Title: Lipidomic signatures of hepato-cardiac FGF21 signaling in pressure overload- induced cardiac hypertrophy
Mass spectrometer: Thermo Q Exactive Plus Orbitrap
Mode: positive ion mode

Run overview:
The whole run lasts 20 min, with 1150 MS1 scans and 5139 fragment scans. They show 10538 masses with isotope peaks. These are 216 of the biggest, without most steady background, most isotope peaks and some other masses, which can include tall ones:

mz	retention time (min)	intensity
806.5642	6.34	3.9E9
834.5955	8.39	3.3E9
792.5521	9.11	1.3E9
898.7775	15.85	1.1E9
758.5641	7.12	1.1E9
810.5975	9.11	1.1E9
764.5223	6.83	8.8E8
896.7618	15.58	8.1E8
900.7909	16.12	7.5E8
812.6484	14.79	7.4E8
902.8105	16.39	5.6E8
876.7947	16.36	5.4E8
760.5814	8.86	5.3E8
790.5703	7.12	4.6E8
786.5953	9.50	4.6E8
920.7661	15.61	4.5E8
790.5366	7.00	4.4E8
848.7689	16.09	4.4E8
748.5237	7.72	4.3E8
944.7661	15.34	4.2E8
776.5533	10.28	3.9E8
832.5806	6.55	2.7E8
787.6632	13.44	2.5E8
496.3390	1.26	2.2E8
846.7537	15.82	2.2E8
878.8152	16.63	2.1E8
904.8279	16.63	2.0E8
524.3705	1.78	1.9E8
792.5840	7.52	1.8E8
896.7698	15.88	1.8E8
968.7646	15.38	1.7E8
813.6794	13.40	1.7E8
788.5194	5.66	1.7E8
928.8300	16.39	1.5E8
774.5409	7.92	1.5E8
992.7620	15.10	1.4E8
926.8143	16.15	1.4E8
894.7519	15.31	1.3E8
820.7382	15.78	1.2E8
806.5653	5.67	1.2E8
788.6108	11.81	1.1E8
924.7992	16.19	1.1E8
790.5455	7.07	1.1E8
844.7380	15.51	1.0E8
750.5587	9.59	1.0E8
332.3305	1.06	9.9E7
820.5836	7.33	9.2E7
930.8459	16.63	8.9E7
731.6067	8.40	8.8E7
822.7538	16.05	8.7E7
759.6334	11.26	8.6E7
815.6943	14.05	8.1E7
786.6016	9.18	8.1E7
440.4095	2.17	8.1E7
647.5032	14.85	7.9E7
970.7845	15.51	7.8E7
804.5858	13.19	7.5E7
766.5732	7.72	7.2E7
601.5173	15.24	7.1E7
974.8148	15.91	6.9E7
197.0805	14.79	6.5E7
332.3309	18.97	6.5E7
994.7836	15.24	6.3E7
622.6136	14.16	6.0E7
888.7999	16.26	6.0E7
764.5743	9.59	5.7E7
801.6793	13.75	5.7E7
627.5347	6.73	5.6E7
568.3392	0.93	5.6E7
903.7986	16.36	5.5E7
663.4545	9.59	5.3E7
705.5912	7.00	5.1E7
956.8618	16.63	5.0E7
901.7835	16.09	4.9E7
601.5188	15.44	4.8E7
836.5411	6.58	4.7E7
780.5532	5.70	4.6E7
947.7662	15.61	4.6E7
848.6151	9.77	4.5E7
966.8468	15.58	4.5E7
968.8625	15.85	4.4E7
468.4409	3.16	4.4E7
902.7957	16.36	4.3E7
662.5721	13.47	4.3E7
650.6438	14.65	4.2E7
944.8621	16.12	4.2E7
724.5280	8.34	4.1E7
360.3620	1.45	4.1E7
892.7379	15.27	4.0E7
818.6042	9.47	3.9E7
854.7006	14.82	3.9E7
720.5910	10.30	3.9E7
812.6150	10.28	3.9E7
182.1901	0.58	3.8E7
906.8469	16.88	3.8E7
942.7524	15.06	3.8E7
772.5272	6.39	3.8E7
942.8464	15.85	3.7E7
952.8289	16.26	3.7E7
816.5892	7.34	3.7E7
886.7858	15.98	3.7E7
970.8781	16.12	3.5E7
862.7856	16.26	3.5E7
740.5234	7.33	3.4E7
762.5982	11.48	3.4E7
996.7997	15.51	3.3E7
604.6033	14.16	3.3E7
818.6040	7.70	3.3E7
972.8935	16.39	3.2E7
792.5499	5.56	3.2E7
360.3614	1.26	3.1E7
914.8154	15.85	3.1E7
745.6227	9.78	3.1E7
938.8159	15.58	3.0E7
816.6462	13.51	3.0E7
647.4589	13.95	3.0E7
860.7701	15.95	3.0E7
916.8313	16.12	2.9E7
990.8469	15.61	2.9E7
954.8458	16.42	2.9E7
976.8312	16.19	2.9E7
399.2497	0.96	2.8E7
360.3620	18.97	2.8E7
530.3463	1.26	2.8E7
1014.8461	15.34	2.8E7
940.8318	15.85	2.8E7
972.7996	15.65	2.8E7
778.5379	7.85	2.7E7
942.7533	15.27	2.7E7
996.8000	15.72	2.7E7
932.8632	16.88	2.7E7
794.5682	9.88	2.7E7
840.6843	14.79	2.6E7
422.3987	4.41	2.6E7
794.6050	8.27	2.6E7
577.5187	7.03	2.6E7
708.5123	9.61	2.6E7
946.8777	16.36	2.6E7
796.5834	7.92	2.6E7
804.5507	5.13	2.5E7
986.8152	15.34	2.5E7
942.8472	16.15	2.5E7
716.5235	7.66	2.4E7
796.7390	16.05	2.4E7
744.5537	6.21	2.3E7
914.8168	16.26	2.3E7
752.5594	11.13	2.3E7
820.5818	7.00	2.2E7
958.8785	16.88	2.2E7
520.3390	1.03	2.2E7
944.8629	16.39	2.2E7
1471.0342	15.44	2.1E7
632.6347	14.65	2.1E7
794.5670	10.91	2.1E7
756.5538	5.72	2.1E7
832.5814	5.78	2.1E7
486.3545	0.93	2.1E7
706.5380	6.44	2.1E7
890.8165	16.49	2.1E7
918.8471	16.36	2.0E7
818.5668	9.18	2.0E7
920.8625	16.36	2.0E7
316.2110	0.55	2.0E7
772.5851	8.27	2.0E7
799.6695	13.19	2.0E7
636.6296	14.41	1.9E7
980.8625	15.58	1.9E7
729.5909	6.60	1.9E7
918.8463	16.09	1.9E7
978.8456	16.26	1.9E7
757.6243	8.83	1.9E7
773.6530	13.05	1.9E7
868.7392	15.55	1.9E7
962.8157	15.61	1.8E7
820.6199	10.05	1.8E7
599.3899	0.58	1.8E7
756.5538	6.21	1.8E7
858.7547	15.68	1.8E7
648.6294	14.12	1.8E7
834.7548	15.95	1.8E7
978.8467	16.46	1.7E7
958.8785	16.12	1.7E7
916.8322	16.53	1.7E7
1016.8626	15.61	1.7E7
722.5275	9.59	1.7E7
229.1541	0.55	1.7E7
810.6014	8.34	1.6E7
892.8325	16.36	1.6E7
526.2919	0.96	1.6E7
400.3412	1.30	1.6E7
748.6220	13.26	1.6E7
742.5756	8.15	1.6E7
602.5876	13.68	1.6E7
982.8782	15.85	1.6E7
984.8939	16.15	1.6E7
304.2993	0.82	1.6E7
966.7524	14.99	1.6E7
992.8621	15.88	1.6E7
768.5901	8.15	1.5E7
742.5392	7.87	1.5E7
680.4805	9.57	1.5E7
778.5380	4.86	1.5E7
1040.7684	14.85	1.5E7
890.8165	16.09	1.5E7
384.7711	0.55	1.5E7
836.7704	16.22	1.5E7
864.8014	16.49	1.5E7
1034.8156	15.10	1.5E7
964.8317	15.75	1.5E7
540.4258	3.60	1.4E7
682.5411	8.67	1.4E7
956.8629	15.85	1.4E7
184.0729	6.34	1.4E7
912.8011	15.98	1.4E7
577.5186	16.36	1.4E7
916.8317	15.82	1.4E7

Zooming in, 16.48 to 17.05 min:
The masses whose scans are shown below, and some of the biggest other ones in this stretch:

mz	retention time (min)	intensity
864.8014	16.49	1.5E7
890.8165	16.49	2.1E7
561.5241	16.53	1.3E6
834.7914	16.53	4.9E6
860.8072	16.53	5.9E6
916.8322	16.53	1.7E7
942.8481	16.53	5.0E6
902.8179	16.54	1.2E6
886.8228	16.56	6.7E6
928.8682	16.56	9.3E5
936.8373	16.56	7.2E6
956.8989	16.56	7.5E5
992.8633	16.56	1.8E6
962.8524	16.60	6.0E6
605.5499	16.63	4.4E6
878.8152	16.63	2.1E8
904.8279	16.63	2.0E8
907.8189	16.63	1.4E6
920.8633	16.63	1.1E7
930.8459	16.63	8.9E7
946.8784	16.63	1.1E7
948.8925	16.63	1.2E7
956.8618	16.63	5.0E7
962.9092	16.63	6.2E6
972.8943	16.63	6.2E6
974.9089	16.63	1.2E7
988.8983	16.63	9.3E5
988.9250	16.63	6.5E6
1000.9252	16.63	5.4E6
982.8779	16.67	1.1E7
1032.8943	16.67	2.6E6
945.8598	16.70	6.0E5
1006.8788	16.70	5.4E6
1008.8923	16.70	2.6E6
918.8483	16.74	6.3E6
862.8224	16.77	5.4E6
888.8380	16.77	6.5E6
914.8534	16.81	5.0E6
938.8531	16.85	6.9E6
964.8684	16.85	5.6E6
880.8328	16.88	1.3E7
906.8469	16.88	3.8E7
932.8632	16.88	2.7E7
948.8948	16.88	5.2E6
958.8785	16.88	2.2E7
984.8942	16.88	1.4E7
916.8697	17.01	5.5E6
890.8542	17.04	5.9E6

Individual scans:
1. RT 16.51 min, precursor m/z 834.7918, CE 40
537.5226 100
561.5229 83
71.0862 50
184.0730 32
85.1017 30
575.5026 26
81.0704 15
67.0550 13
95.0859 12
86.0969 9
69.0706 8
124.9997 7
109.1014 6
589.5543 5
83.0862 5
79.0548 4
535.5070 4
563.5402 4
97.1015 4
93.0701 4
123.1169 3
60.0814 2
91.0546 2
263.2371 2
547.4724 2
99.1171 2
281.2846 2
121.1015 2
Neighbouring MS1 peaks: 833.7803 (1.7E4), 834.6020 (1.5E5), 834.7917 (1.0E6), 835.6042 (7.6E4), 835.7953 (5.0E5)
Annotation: Level 4: C53H104NO5+.
Fragment ions: 67.0550 C5H7+; 69.0706 C5H9+; 71.0862 C5H11+; 79.0548 C6H7+; 81.0704 C6H9+; 83.0862 C6H11+; 85.1017 C6H13+; 86.0969 C5H12N+; 95.0859 C7H11+; 109.1014 C8H13+; 535.5070 C35H67O3+; 537.5226 C35H69O3+; 561.5229 C37H69O3+; 563.5402 C37H71O3+; 589.5543 C39H73O3+

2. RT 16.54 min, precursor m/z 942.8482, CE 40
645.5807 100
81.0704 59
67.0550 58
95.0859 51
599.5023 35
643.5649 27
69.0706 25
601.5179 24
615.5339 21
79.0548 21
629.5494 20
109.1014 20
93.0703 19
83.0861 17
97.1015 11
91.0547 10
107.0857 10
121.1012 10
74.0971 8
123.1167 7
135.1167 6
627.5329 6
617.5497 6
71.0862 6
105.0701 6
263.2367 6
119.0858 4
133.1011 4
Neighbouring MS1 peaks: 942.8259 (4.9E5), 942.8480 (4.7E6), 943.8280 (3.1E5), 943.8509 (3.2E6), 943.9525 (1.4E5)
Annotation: Level 3: TG 57:4 | C60H108O6 | [M+NH4]+.
Fragment ions: 67.0550 C5H7+; 69.0706 C5H9+; 71.0862 C5H11+; 74.0971 C4H12N+; 79.0548 C6H7+; 81.0704 C6H9+; 83.0861 C6H11+; 91.0547 C7H7+; 93.0703 C7H9+; 95.0859 C7H11+; 97.1015 C7H13+; 105.0701 C8H9+; 107.0857 C8H11+; 109.1014 C8H13+; 119.0858 C9H11+; 121.1012 C9H13+; 123.1167 C9H15+; 133.1011 C10H13+; 135.1167 C10H15+; 263.2367 C18H31O+; 599.5023 C39H67O4+; 601.5179 C39H69O4+; 615.5339 C40H71O4+; 617.5497 C40H73O4+; 627.5329 C41H71O4+; 629.5494 C41H73O4+; 643.5649 C42H75O4+; 645.5807 C42H77O4+

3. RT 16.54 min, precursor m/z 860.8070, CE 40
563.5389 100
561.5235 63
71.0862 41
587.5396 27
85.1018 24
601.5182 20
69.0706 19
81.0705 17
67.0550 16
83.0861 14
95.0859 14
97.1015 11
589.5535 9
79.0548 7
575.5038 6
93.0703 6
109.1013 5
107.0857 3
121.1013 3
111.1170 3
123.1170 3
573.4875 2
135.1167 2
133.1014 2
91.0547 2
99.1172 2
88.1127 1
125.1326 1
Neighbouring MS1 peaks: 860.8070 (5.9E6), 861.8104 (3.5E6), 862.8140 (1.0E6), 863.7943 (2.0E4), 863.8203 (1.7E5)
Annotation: Likely formula C55H102O5 ([M+NH4]+, ion C55H106NO5+). Confidence 0.97.
Fragment ions: 67.0550 C5H7+; 69.0706 C5H9+; 71.0862 C5H11+; 79.0548 C6H7+; 81.0705 C6H9+; 83.0861 C6H11+; 85.1018 C6H13+; 93.0703 C7H9+; 95.0859 C7H11+; 97.1015 C7H13+; 109.1013 C8H13+; 561.5235 C37H69O3+; 563.5389 C37H71O3+; 575.5038 C37H67O4+; 587.5396 C39H71O3+

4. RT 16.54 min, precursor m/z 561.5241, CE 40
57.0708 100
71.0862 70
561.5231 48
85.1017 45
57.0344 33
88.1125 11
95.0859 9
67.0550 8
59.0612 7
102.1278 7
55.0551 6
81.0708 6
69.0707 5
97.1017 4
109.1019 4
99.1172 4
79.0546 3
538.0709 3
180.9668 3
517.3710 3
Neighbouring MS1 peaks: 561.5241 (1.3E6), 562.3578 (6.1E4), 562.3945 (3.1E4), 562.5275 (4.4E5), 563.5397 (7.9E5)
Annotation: Elutes with scan 3, whose fragments include this mass, so it may be a piece formed before the scan. Going by this scan only: The ion is best explained as C37H69O3+.
Fragment ions: 55.0551 C4H7+; 57.0344 C3H5O+; 57.0708 C4H9+; 67.0550 C5H7+; 69.0707 C5H9+; 71.0862 C5H11+; 81.0708 C6H9+; 85.1017 C6H13+; 95.0859 C7H11+; 97.1017 C7H13+; 561.5231 C37H69O3+ (precursor)

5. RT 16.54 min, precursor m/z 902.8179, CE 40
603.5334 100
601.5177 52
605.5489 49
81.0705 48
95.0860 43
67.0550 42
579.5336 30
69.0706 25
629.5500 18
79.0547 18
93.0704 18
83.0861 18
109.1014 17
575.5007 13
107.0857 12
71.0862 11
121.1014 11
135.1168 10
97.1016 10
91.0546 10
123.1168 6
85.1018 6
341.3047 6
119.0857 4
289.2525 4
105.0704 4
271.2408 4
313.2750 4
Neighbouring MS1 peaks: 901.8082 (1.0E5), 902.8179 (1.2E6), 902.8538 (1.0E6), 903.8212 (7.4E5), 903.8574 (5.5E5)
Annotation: Level 3: TG 54:3 | C57H104O6 | [M+NH4]+. Sum composition; the individual chains are not resolved.
Fragment ions: 67.0550 C5H7+; 69.0706 C5H9+; 71.0862 C5H11+; 79.0547 C6H7+; 81.0705 C6H9+; 83.0861 C6H11+; 85.1018 C6H13+; 91.0546 C7H7+; 93.0704 C7H9+; 95.0860 C7H11+; 97.1016 C7H13+; 107.0857 C8H11+; 109.1014 C8H13+; 119.0857 C9H11+; 121.1014 C9H13+; 123.1168 C9H15+; 135.1168 C10H15+; 341.3047 C21H41O3+; 579.5336 C37H71O4+; 601.5177 C39H69O4+; 603.5334 C39H71O4+; 605.5489 C39H73O4+; 629.5500 C41H73O4+

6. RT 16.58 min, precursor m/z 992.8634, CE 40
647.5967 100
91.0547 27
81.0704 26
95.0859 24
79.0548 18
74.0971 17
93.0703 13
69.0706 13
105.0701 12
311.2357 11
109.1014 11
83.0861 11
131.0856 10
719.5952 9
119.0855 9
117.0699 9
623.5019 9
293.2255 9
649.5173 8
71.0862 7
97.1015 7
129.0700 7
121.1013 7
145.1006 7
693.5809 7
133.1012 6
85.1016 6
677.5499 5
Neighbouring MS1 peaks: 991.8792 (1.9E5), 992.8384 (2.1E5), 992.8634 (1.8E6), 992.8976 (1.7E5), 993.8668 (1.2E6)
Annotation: Composition C64H114NO6+; not identified further. Confidence 0.97.
Fragment ions: 69.0706 C5H9+; 71.0862 C5H11+; 79.0548 C6H7+; 81.0704 C6H9+; 83.0861 C6H11+; 85.1016 C6H13+; 91.0547 C7H7+; 93.0703 C7H9+; 95.0859 C7H11+; 97.1015 C7H13+; 105.0701 C8H9+; 109.1014 C8H13+; 117.0699 C9H9+; 119.0855 C9H11+; 121.1013 C9H13+; 129.0700 C10H9+; 131.0856 C10H11+; 133.1012 C10H13+; 145.1006 C11H13+; 623.5019 C41H67O4+; 647.5967 C42H79O4+; 649.5173 C43H69O4+; 677.5499 C45H73O4+; 693.5809 C46H77O4+; 719.5952 C48H79O4+

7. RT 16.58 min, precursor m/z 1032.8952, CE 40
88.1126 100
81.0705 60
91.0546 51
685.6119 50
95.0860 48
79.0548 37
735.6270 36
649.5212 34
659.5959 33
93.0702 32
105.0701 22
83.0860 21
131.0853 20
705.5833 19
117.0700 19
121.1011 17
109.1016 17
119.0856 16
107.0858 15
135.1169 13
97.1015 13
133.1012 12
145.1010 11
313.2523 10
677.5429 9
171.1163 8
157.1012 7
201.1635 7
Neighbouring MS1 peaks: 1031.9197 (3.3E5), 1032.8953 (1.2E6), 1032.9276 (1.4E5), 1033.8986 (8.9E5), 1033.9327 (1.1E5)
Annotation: Ion formula probably C67H118NO6+. Confidence 0.89.
Fragment ions: 79.0548 C6H7+; 81.0705 C6H9+; 83.0860 C6H11+; 91.0546 C7H7+; 93.0702 C7H9+; 95.0860 C7H11+; 97.1015 C7H13+; 105.0701 C8H9+; 107.0858 C8H11+; 109.1016 C8H13+; 117.0700 C9H9+; 119.0856 C9H11+; 121.1011 C9H13+; 131.0853 C10H11+; 133.1012 C10H13+; 135.1169 C10H15+; 145.1010 C11H13+; 157.1012 C12H13+; 201.1635 C15H21+; 313.2523 C22H33O+; 649.5212 C43H69O4+; 659.5959 C43H79O4+; 685.6119 C45H81O4+; 705.5833 C47H77O4+; 735.6270 C49H83O4+

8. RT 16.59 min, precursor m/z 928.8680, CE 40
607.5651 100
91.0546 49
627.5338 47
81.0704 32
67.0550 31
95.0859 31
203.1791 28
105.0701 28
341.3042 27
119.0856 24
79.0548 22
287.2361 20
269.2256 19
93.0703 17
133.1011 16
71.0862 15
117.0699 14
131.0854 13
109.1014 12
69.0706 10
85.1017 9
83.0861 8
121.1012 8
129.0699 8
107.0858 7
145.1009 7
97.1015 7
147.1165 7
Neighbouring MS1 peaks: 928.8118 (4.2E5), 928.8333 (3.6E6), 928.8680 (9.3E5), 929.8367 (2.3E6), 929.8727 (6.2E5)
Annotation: Ion formula probably C60H114NO5+. This ion alone may not settle the call. Confidence 0.72. The spectrum may be mixed.
Fragment ions: 67.0550 C5H7+; 69.0706 C5H9+; 71.0862 C5H11+; 79.0548 C6H7+; 81.0704 C6H9+; 83.0861 C6H11+; 85.1017 C6H13+; 91.0546 C7H7+; 93.0703 C7H9+; 95.0859 C7H11+; 97.1015 C7H13+; 105.0701 C8H9+; 107.0858 C8H11+; 109.1014 C8H13+; 117.0699 C9H9+; 119.0856 C9H11+; 121.1012 C9H13+; 129.0699 C10H9+; 131.0854 C10H11+; 133.1011 C10H13+; 145.1009 C11H13+; 147.1165 C11H15+; 203.1791 C15H23+; 269.2256 C20H29+; 287.2361 C20H31O+; 341.3042 C21H41O3+; 607.5651 C39H75O4+

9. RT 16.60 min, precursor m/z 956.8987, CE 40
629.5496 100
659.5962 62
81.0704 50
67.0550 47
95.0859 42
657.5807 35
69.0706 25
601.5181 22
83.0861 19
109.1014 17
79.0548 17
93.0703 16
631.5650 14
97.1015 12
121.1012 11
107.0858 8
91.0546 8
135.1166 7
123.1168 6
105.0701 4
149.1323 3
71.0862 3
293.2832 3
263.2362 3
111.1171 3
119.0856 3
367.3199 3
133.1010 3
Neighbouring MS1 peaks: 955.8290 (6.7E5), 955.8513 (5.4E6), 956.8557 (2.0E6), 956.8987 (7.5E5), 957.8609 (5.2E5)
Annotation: Ion formula probably C62H118NO5+. This ion alone may not settle the call. Confidence 0.72. The spectrum may be mixed.
Fragment ions: 67.0550 C5H7+; 69.0706 C5H9+; 79.0548 C6H7+; 81.0704 C6H9+; 83.0861 C6H11+; 91.0546 C7H7+; 93.0703 C7H9+; 95.0859 C7H11+; 97.1015 C7H13+; 105.0701 C8H9+; 107.0858 C8H11+; 109.1014 C8H13+; 121.1012 C9H13+; 123.1168 C9H15+; 135.1166 C10H15+; 601.5181 C39H69O4+; 629.5496 C41H73O4+; 631.5650 C41H75O4+; 657.5807 C43H77O4+; 659.5962 C43H79O4+

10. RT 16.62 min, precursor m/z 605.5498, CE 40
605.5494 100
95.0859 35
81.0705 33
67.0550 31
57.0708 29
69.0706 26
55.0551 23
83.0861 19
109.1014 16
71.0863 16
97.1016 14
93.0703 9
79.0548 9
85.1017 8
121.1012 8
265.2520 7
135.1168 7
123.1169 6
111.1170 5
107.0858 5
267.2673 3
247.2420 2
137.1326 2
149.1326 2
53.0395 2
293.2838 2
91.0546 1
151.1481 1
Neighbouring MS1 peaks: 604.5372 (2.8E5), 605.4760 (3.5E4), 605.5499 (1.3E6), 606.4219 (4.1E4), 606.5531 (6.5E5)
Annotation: Likely formula C39H74O5 ([M+H-H2O]+, ion C39H73O4+). Confidence 0.96. Likely class: Glycerolipids.
Fragment ions: 53.0395 C4H5+; 55.0551 C4H7+; 57.0708 C4H9+; 67.0550 C5H7+; 69.0706 C5H9+; 71.0863 C5H11+; 79.0548 C6H7+; 81.0705 C6H9+; 83.0861 C6H11+; 85.1017 C6H13+; 91.0546 C7H7+; 93.0703 C7H9+; 95.0859 C7H11+; 97.1016 C7H13+; 107.0858 C8H11+; 109.1014 C8H13+; 111.1170 C8H15+; 121.1012 C9H13+; 123.1169 C9H15+; 135.1168 C10H15+; 137.1326 C10H17+; 149.1326 C11H17+; 247.2420 C18H31+; 265.2520 C18H33O+; 293.2838 C20H37O+; 605.5494 C39H73O4+ (precursor)

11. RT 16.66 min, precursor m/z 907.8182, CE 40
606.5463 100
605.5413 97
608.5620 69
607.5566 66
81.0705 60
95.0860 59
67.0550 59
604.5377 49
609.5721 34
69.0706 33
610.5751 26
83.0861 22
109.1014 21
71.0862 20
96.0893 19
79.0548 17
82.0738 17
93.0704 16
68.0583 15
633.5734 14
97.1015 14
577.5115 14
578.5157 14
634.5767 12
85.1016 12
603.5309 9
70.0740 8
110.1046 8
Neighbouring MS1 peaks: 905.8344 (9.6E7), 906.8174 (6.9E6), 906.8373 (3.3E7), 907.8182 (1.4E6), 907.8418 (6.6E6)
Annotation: Fragments with one fitting formula: 109.1014 C8H13+, 97.1015 C7H13+, 95.0860 C7H11+, 93.0704 C7H9+, 85.1016 C6H13+, 83.0861 C6H11+, 81.0705 C6H9+, 79.0548 C6H7+, 71.0862 C5H11+, 69.0706 C5H9+, 67.0550 C5H7+. The spectrum may be mixed.

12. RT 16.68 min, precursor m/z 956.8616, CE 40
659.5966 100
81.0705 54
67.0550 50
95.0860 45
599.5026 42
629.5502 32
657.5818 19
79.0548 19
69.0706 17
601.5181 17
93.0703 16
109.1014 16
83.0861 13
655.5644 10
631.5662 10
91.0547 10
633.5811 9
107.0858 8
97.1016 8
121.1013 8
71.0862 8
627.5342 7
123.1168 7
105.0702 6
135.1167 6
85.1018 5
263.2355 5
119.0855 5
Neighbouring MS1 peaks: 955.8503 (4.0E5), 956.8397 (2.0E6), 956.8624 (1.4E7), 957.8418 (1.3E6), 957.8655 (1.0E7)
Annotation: triacylglycerol; TG 58:4; C61H110O6; [M+NH4]+.
Fragment ions: 67.0550 C5H7+; 69.0706 C5H9+; 71.0862 C5H11+; 79.0548 C6H7+; 81.0705 C6H9+; 83.0861 C6H11+; 85.1018 C6H13+; 91.0547 C7H7+; 93.0703 C7H9+; 95.0860 C7H11+; 97.1016 C7H13+; 105.0702 C8H9+; 107.0858 C8H11+; 109.1014 C8H13+; 119.0855 C9H11+; 121.1013 C9H13+; 123.1168 C9H15+; 135.1167 C10H15+; 599.5026 C39H67O4+; 601.5181 C39H69O4+; 627.5342 C41H71O4+; 629.5502 C41H73O4+; 631.5662 C41H75O4+; 633.5811 C41H77O4+; 655.5644 C43H75O4+; 657.5818 C43H77O4+; 659.5966 C43H79O4+

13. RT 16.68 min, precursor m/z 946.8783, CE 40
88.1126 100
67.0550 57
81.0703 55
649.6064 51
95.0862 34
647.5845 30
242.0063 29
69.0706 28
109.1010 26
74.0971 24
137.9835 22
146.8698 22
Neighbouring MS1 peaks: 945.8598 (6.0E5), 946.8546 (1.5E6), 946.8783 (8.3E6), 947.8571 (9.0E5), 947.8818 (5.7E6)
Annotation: Composition C60H116NO6+; not identified further. Confidence 0.93. Likely class: Glycerolipids.
Fragment ions: 67.0550 C5H7+; 69.0706 C5H9+; 81.0703 C6H9+; 95.0862 C7H11+; 109.1010 C8H13+; 647.5845 C41H77NO4+•

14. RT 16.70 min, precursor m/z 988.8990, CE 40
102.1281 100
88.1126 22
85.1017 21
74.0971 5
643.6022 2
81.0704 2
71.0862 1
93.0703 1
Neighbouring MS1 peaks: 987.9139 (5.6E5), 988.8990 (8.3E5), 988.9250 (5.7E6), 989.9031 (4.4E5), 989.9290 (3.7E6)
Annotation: Fragments with one fitting formula: 102.1281 C6H16N+, 88.1126 C5H14N+, 85.1017 C6H13+. The spectrum may be mixed.

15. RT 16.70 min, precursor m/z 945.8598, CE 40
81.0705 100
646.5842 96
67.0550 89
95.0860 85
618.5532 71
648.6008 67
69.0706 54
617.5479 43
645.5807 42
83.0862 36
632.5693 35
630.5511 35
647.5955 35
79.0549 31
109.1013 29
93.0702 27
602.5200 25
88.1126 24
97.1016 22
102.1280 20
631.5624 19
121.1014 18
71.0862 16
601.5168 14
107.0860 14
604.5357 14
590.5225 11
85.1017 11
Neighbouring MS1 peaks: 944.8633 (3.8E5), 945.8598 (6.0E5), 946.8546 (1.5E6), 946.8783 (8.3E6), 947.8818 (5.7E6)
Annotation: Fragments with one fitting formula: 121.1014 C9H13+, 109.1013 C8H13+, 107.0860 C8H11+, 102.1280 C6H16N+, 97.1016 C7H13+, 95.0860 C7H11+, 93.0702 C7H9+, 88.1126 C5H14N+, 85.1017 C6H13+, 83.0862 C6H11+, 81.0705 C6H9+, 79.0549 C6H7+, 71.0862 C5H11+, 69.0706 C5H9+, 67.0550 C5H7+.

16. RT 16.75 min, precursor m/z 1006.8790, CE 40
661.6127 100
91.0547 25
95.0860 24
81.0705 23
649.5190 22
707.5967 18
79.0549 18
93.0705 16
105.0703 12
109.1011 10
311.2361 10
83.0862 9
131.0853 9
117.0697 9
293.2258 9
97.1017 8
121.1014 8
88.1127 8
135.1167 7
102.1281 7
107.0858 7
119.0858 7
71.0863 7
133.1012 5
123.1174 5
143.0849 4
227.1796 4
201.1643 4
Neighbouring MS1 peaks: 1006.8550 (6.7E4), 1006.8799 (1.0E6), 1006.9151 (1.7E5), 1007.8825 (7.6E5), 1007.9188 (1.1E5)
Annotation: Level 3: TG 62:7 | C65H112O6 | [M+NH4]+.
Fragment ions: 71.0863 C5H11+; 79.0549 C6H7+; 81.0705 C6H9+; 83.0862 C6H11+; 88.1127 C5H14N+; 91.0547 C7H7+; 93.0705 C7H9+; 95.0860 C7H11+; 97.1017 C7H13+; 102.1281 C6H16N+; 105.0703 C8H9+; 107.0858 C8H11+; 109.1011 C8H13+; 117.0697 C9H9+; 119.0858 C9H11+; 121.1014 C9H13+; 123.1174 C9H15+; 131.0853 C10H11+; 133.1012 C10H13+; 135.1167 C10H15+; 201.1643 C15H21+; 227.1796 C17H23+; 293.2258 C22H29+; 311.2361 C22H31O+; 649.5190 C43H69O4+; 661.6127 C43H81O4+; 707.5967 C47H79O4+

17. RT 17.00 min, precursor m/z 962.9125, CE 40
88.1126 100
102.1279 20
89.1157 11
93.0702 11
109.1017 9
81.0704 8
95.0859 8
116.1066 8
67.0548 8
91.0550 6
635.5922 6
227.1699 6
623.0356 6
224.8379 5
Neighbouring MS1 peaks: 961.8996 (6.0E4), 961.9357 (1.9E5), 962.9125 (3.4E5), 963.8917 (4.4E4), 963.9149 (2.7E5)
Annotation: Ion formula probably C61H120NO6+. A better scan would help confirm this. Confidence 0.76.
Fragment ions: 67.0548 C5H7+; 81.0704 C6H9+; 91.0550 C7H7+; 93.0702 C7H9+; 95.0859 C7H11+; 109.1017 C8H13+

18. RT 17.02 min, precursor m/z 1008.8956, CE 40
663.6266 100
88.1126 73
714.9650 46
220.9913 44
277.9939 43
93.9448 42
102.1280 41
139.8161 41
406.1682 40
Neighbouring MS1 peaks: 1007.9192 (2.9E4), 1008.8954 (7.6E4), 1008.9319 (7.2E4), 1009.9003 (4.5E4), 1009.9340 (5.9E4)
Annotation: Ion formula probably C65H118NO6+.

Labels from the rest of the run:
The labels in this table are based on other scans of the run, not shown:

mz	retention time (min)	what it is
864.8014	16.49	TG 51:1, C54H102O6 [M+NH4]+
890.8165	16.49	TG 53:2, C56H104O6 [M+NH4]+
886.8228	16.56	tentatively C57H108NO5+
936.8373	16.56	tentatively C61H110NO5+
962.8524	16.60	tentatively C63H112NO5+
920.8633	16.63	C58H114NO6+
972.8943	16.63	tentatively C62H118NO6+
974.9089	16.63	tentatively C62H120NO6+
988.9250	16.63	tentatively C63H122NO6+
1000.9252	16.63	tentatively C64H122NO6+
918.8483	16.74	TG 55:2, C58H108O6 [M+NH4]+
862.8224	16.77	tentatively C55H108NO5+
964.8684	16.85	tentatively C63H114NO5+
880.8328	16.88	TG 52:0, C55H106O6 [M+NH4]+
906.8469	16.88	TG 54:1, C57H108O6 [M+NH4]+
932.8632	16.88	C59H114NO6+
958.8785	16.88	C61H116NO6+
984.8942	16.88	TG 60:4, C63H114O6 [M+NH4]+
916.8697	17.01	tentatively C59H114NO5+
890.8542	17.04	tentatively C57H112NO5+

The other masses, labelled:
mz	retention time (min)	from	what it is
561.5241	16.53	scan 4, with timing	C37H69O3+, probably an in-source fragment of the molecule that gives 860.8072 (C55H102O5)
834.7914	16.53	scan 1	C53H104NO5+
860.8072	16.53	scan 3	probably C55H102O5 [M+NH4]+
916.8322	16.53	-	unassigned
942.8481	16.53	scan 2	TG 57:4, C60H108O6 [M+NH4]+
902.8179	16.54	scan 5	TG 54:3, C57H104O6 [M+NH4]+
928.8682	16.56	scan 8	tentatively C60H114NO5+ (the spectrum may be mixed)
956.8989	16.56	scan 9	tentatively C62H118NO5+ (the spectrum may be mixed)
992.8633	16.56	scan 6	C64H114NO6+
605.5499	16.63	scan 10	probably C39H74O5 [M+H-H2O]+
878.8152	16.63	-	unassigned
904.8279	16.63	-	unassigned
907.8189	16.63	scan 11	unassigned
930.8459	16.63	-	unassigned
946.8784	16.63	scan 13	C60H116NO6+
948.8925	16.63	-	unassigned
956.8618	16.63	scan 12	TG 58:4, C61H110O6 [M+NH4]+
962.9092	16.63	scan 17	tentatively C61H120NO6+
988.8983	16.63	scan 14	unassigned
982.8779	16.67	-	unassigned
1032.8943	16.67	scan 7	tentatively C67H118NO6+
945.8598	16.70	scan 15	unassigned
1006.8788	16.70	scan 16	TG 62:7, C65H112O6 [M+NH4]+
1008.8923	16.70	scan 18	tentatively C65H118NO6+
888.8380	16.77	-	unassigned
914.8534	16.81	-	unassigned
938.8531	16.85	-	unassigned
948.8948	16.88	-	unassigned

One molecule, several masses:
- At 16.53 min, 2 masses probably come from one molecule, C55H102O5: 860.8072 [M+NH4]+ and 561.5241 fragment.